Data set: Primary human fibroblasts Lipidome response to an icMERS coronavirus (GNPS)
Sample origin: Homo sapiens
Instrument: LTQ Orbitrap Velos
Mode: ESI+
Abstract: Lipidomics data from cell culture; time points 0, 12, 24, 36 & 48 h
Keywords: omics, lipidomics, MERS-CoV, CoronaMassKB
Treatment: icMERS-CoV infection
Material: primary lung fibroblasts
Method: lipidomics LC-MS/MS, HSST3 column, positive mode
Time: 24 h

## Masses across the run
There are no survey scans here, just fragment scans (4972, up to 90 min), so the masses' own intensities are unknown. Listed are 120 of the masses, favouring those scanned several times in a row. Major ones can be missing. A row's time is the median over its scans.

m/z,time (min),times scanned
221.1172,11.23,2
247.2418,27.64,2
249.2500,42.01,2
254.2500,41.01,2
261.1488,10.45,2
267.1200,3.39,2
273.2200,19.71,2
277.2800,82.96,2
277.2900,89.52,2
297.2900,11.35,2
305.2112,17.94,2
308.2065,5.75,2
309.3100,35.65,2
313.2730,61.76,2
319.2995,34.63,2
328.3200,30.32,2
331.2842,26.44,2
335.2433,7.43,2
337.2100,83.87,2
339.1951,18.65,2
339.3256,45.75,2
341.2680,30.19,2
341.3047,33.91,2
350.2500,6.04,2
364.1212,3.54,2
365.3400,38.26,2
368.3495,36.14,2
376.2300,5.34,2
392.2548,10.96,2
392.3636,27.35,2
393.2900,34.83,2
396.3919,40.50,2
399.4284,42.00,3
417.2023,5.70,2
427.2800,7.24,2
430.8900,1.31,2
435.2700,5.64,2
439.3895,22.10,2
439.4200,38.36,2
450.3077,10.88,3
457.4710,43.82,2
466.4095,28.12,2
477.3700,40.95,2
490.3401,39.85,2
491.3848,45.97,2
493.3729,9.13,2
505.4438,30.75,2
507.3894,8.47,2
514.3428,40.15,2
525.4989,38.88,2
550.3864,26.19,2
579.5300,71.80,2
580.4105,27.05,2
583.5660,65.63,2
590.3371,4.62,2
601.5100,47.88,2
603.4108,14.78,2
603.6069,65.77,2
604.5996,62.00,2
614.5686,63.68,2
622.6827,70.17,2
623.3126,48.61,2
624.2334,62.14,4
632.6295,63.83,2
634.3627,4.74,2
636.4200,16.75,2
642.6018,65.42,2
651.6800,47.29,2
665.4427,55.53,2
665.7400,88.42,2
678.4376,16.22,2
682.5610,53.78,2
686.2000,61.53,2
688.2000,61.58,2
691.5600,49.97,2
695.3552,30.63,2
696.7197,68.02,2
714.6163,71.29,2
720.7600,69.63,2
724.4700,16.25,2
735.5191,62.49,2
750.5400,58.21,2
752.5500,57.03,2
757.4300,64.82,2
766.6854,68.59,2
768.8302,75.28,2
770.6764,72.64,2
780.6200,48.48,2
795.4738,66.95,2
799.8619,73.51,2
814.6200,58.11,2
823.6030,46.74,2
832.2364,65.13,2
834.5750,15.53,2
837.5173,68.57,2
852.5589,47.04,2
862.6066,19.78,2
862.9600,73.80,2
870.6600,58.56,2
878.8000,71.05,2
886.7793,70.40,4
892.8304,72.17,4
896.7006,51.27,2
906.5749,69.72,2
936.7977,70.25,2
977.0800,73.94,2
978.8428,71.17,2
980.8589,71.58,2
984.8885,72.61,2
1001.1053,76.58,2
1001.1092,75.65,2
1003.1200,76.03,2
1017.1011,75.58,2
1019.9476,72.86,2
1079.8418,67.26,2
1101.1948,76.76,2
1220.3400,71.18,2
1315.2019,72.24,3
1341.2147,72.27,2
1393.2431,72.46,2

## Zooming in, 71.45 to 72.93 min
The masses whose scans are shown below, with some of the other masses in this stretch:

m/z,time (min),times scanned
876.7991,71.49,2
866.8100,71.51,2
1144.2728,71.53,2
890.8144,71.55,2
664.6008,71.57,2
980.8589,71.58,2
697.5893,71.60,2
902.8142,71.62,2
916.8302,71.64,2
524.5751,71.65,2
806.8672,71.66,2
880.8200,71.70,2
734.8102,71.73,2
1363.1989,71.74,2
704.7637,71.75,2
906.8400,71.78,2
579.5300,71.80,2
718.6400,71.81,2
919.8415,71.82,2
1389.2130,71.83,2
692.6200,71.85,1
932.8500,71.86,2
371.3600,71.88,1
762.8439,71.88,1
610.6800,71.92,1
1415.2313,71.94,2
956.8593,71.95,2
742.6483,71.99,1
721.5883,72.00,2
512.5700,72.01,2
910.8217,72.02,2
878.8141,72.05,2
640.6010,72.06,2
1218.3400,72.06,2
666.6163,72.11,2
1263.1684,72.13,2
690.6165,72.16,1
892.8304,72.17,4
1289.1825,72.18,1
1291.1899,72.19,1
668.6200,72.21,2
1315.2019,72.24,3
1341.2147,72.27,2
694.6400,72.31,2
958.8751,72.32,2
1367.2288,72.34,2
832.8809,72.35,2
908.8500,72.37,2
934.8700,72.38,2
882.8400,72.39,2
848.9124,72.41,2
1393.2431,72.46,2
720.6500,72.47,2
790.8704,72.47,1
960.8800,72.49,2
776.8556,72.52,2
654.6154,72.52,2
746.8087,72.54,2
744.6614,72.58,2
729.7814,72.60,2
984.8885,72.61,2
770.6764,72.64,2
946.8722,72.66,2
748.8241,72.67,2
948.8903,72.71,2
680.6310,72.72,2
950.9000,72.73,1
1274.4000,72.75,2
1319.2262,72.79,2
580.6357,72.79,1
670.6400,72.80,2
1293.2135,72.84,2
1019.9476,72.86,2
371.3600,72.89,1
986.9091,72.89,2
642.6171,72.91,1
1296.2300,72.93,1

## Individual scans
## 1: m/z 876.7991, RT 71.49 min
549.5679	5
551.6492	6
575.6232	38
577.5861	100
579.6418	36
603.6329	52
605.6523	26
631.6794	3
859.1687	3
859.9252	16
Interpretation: Best ion formula, uncertain: C55H106NO6+. Estimated probability 0.79.
Peaks: 577.5861: C39H77O2+ | 579.6418: C40H83O+

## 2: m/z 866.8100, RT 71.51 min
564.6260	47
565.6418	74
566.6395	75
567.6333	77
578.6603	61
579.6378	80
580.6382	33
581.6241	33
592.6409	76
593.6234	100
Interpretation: Best ion formula, uncertain: C54H106NO6+. The selected precursor is its M+2 isotope peak. Estimated probability 0.77.

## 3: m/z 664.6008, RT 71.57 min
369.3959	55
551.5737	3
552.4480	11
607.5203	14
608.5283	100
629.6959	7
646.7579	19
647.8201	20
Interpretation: Reads as inorganic or metal-containing ion. A better scan would help confirm this. Estimated probability 0.78.

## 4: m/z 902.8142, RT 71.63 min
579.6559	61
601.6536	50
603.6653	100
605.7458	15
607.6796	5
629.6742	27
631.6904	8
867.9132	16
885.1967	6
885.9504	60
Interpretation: Best ion formula, uncertain: C57H108NO6+.

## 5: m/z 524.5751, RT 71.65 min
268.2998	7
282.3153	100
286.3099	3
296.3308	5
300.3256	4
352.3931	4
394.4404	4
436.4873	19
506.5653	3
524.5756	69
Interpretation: Likely formula C35H74NO ([M]+, ion C35H74NO+). Estimated probability 0.76. Class: Organonitrogen compounds.
Peaks: 268.2998: C18H38N+ | 282.3153: C19H40N+ | 296.3308: C20H42N+ | 352.3931: C24H50N+ | 436.4873: C30H62N+ | 524.5756: C35H74NO+ (precursor)

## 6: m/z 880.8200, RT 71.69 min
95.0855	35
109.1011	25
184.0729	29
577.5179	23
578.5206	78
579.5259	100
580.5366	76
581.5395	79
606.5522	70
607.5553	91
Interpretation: No confident formula. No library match.

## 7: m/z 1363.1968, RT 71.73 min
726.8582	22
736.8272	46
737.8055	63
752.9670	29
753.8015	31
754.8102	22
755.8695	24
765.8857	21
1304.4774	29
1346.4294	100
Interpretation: Best ion formula, uncertain: C94H156NO4+. Another ion of the same compound would help confirm this. Much of the strong signal is not assigned to this ion.

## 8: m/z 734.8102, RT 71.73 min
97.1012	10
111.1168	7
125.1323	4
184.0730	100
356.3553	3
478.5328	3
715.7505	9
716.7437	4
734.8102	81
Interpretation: Low-mass fragments fit 111.1168 C8H15+, 97.1012 C7H13+. No confident formula. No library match.

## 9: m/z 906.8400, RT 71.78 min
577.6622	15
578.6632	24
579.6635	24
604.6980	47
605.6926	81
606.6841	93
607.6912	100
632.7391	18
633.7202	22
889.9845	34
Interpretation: Best ion formula, uncertain: C57H112NO6+. A better scan would help confirm this.

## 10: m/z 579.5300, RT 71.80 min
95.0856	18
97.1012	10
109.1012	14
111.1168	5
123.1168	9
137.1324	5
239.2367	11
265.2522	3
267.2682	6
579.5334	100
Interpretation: Low-mass fragments fit 111.1168 C8H15+, 97.1012 C7H13+, 95.0856 C7H11+. Candidate ion formulas, none certain: C37H71O4+ 0.17. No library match. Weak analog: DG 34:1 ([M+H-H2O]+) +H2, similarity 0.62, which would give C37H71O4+.

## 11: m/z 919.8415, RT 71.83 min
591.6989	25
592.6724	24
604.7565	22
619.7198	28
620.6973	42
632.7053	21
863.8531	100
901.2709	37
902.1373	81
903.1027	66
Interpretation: Best ion formula, uncertain: C57H111N2O6+. Another ion of the same compound would help confirm this.

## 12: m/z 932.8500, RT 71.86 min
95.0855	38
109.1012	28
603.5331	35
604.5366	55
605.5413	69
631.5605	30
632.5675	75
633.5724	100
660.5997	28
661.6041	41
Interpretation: No confident formula. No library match.

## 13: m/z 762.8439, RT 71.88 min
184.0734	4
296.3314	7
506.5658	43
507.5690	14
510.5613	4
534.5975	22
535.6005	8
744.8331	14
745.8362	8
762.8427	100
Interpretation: [M]+ of C52H108NO; a weak lead is hexadecyl-hydroxy-dioctadecylazanium, CCCCCCCCCCCCCCCCCC[N+](O)(CCCCCCCCCCCCCCCC)CCCCCCCCCCCCCCCCCC or something close to it. Estimated probability 0.68.
Peaks: 296.3314: C20H42N+ | 506.5658: C35H72N+ | 510.5613: C34H72NO+ | 534.5975: C37H76N+ | 744.8331: C52H106N+ | 762.8427: C52H108NO+ (precursor)

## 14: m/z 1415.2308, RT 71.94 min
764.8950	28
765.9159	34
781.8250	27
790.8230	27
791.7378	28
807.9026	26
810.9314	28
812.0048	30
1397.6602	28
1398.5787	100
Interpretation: Best ion formula, uncertain: C98H160NO4+. Another ion of the same compound would help confirm this. Much of the strong signal is not assigned to this ion.

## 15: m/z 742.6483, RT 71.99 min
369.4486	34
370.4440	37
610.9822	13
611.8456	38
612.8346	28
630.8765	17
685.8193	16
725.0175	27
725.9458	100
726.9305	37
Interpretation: Composition C51H84NO2+; not identified further. A better scan would help confirm this. Much of the strong signal is not assigned to this ion.

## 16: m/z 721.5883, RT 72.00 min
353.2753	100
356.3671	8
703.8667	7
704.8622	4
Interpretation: Best ion formula, uncertain: C49H78NaO2+. A better scan would help confirm this.

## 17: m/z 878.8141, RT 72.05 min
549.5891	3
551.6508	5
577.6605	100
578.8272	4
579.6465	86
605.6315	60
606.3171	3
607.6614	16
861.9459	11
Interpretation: Likely formula C55H104O6 ([M+NH4]+, ion C55H108NO6+). Estimated probability 0.93. Class: Glycerolipids. A better scan would help confirm this.
Peaks: 577.6605: C41H85+ | 579.6465: C40H83O+

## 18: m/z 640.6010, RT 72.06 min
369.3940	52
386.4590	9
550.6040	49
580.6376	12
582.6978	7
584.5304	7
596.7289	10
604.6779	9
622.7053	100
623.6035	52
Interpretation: Best ion formula, uncertain: C43H78NO2+. A better scan would help confirm this.

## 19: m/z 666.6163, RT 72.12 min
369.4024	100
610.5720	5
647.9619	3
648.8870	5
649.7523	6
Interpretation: Best ion formula, uncertain: C45H80NO2+. A better scan would help confirm this.

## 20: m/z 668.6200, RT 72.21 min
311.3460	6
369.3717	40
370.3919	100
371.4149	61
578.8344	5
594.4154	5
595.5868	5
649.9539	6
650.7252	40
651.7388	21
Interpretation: Best ion formula, uncertain: C41H82NO5+. A better scan would help confirm this.

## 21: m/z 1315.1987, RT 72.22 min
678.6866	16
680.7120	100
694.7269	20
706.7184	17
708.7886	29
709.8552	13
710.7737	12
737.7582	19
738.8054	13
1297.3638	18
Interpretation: Best ion formula, uncertain: C90H156NO4+. Another ion of the same compound would help confirm this. Much of the strong signal is not assigned to this ion.

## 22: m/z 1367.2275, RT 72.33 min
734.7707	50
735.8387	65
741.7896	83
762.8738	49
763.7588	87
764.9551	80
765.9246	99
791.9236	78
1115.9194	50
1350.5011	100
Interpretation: Best ion formula, uncertain: C94H160NO4+. Another ion of the same compound would help confirm this. Much of the strong signal is not assigned to this ion.

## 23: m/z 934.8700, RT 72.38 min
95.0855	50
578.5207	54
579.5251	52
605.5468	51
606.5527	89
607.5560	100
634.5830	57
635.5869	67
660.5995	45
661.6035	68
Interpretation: No confident formula. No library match.

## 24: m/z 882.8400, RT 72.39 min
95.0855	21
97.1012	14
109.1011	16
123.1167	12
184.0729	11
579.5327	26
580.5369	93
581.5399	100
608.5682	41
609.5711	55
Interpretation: Low-mass fragments fit 97.1012 C7H13+. No confident formula. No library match.

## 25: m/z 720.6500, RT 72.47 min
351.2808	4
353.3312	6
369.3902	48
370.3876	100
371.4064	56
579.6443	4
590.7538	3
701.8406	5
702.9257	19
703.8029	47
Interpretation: Best ion formula, uncertain: C45H86NO5+. A better scan would help confirm this. Much of the strong signal is not assigned to this ion.

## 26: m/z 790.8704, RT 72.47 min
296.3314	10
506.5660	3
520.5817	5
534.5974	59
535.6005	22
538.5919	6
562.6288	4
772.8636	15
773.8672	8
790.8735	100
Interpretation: [M+H]+ of C54H111NO; a weak lead is N,N-dioctadecyloctadecan-1-amine oxide, CCCCCCCCCCCCCCCCCC[N+]([O-])(CCCCCCCCCCCCCCCCCC)CCCCCCCCCCCCCCCCCC or something close to it. Estimated probability 0.60.
Peaks: 296.3314: C20H42N+ | 506.5660: C35H72N+ | 520.5817: C36H74N+ | 534.5974: C37H76N+ | 538.5919: C36H76NO+ | 562.6288: C39H80N+ | 772.8636: C54H110N+ | 790.8735: C54H112NO+ (precursor)

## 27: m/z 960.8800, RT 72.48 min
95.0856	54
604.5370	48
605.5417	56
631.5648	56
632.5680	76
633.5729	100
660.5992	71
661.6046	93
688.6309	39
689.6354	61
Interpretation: Low-mass fragments fit 95.0856 C7H11+. No confident formula. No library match.

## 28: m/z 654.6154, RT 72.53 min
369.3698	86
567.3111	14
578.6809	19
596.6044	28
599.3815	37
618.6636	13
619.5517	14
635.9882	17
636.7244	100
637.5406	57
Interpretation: Best ion formula, uncertain: C44H80NO2+. A better scan would help confirm this.

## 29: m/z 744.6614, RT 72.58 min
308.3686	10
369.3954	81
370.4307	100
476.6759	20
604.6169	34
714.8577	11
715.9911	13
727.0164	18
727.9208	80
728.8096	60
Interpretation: Best ion formula, uncertain: C51H86NO2+. A better scan would help confirm this.

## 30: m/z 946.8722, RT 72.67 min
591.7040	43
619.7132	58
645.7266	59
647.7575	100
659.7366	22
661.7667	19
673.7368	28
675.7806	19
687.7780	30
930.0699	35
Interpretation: Composition C60H116NO6+; not identified further. A better scan would help confirm this.

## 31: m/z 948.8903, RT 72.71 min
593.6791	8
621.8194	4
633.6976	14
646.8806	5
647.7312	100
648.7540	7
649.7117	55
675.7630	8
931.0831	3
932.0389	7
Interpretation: Best ion formula, uncertain: C60H118NO6+. Estimated probability 0.90. Class: Glycerolipids. A better scan would help confirm this.

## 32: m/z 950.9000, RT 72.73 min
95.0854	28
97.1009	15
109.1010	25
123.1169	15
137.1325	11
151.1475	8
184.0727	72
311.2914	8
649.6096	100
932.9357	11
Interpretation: Low-mass fragments fit 137.1325 C10H17+, 123.1169 C9H15+, 97.1009 C7H13+. No confident formula. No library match.

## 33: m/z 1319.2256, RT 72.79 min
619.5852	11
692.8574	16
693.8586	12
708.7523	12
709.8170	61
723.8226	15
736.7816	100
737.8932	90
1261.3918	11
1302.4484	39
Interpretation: Best ion formula, uncertain: C90H160NO4+. Another ion of the same compound would help confirm this. Much of the strong signal is not assigned to this ion.

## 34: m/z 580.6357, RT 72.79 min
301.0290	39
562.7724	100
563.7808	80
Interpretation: Best ion formula, uncertain: C39H82NO+. A better scan would help confirm this.

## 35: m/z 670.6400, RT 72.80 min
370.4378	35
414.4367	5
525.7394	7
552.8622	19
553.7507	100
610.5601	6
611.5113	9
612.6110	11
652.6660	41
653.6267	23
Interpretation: Best ion formula, uncertain: C45H82NO2+. The selected precursor is its M+2 isotope peak.

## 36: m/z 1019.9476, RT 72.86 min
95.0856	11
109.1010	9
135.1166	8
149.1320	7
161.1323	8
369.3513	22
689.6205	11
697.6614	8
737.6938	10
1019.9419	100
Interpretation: Low-mass fragments fit 95.0856 C7H11+. No confident formula. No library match.

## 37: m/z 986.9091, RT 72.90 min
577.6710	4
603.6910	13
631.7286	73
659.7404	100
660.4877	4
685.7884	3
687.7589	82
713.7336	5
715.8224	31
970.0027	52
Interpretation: Best ion formula, uncertain: C63H120NO6+. Estimated probability 0.75.
Peaks: 659.7404: C47H95+

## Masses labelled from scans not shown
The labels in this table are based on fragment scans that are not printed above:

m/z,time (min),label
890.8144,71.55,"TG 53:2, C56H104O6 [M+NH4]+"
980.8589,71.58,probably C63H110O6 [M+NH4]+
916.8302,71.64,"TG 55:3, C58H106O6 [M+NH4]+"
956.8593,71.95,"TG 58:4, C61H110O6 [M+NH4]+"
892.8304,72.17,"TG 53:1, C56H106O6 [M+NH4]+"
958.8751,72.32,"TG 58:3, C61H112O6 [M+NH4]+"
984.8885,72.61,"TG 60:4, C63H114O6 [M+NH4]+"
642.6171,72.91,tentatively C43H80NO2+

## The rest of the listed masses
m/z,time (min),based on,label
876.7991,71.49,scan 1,tentatively C55H106NO6+
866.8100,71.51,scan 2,perhaps an isotope peak of C54H106NO6+
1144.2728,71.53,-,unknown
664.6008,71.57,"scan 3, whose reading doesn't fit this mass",unknown
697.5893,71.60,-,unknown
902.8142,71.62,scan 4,tentatively C57H108NO6+
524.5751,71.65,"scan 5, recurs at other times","probably C35H74NO [M]+ (perhaps background, or a peak's tail)"
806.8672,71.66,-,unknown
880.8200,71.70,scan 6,unknown
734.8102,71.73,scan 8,unknown
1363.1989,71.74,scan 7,tentatively C94H156NO4+ (the spectrum may be mixed)
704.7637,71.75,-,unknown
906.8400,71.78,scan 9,tentatively C57H112NO6+
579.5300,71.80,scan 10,unknown
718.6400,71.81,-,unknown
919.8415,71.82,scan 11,tentatively C57H111N2O6+
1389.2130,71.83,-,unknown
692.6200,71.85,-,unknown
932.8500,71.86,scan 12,unknown
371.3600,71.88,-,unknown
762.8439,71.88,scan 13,"tentatively hexadecyl-hydroxy-dioctadecylazanium or an isomer, C52H108NO [M]+, usually a lab contaminant"
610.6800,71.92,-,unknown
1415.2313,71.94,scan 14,tentatively C98H160NO4+ (the spectrum may be mixed)
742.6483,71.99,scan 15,probably C51H84NO2+ (the spectrum may be mixed)
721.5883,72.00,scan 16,tentatively C49H78NaO2+
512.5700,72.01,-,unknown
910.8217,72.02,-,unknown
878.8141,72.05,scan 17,probably C55H104O6 [M+NH4]+
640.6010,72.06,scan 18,tentatively C43H78NO2+
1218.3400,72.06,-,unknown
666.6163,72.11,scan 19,tentatively C45H80NO2+
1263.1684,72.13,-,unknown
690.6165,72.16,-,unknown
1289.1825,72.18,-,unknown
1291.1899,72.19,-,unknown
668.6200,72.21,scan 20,tentatively C41H82NO5+
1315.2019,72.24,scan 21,tentatively C90H156NO4+ (the spectrum may be mixed)
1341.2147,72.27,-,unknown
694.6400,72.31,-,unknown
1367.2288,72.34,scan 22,tentatively C94H160NO4+ (the spectrum may be mixed)
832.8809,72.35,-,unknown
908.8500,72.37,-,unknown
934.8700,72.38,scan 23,unknown
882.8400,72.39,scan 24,unknown
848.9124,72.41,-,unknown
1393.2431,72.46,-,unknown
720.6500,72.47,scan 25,tentatively C45H86NO5+ (the spectrum may be mixed)
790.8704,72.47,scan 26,"tentatively N,N-dioctadecyloctadecan-1-amine oxide or an isomer, C54H111NO [M+H]+, usually a lab contaminant"
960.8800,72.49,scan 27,unknown
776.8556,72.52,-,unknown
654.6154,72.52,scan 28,tentatively C44H80NO2+
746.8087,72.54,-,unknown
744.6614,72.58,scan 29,tentatively C51H86NO2+
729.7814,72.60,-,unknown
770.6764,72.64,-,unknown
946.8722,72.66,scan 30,probably C60H116NO6+
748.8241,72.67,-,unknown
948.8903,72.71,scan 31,tentatively C60H118NO6+
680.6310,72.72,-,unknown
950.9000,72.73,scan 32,unknown
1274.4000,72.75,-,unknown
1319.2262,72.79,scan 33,tentatively C90H160NO4+ (the spectrum may be mixed)
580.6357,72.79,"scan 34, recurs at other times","tentatively C39H82NO+ (perhaps background, or a peak's tail)"
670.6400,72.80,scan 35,perhaps an isotope peak of C45H82NO2+
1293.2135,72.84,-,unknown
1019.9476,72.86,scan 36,unknown
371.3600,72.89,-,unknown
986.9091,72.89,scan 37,tentatively C63H120NO6+
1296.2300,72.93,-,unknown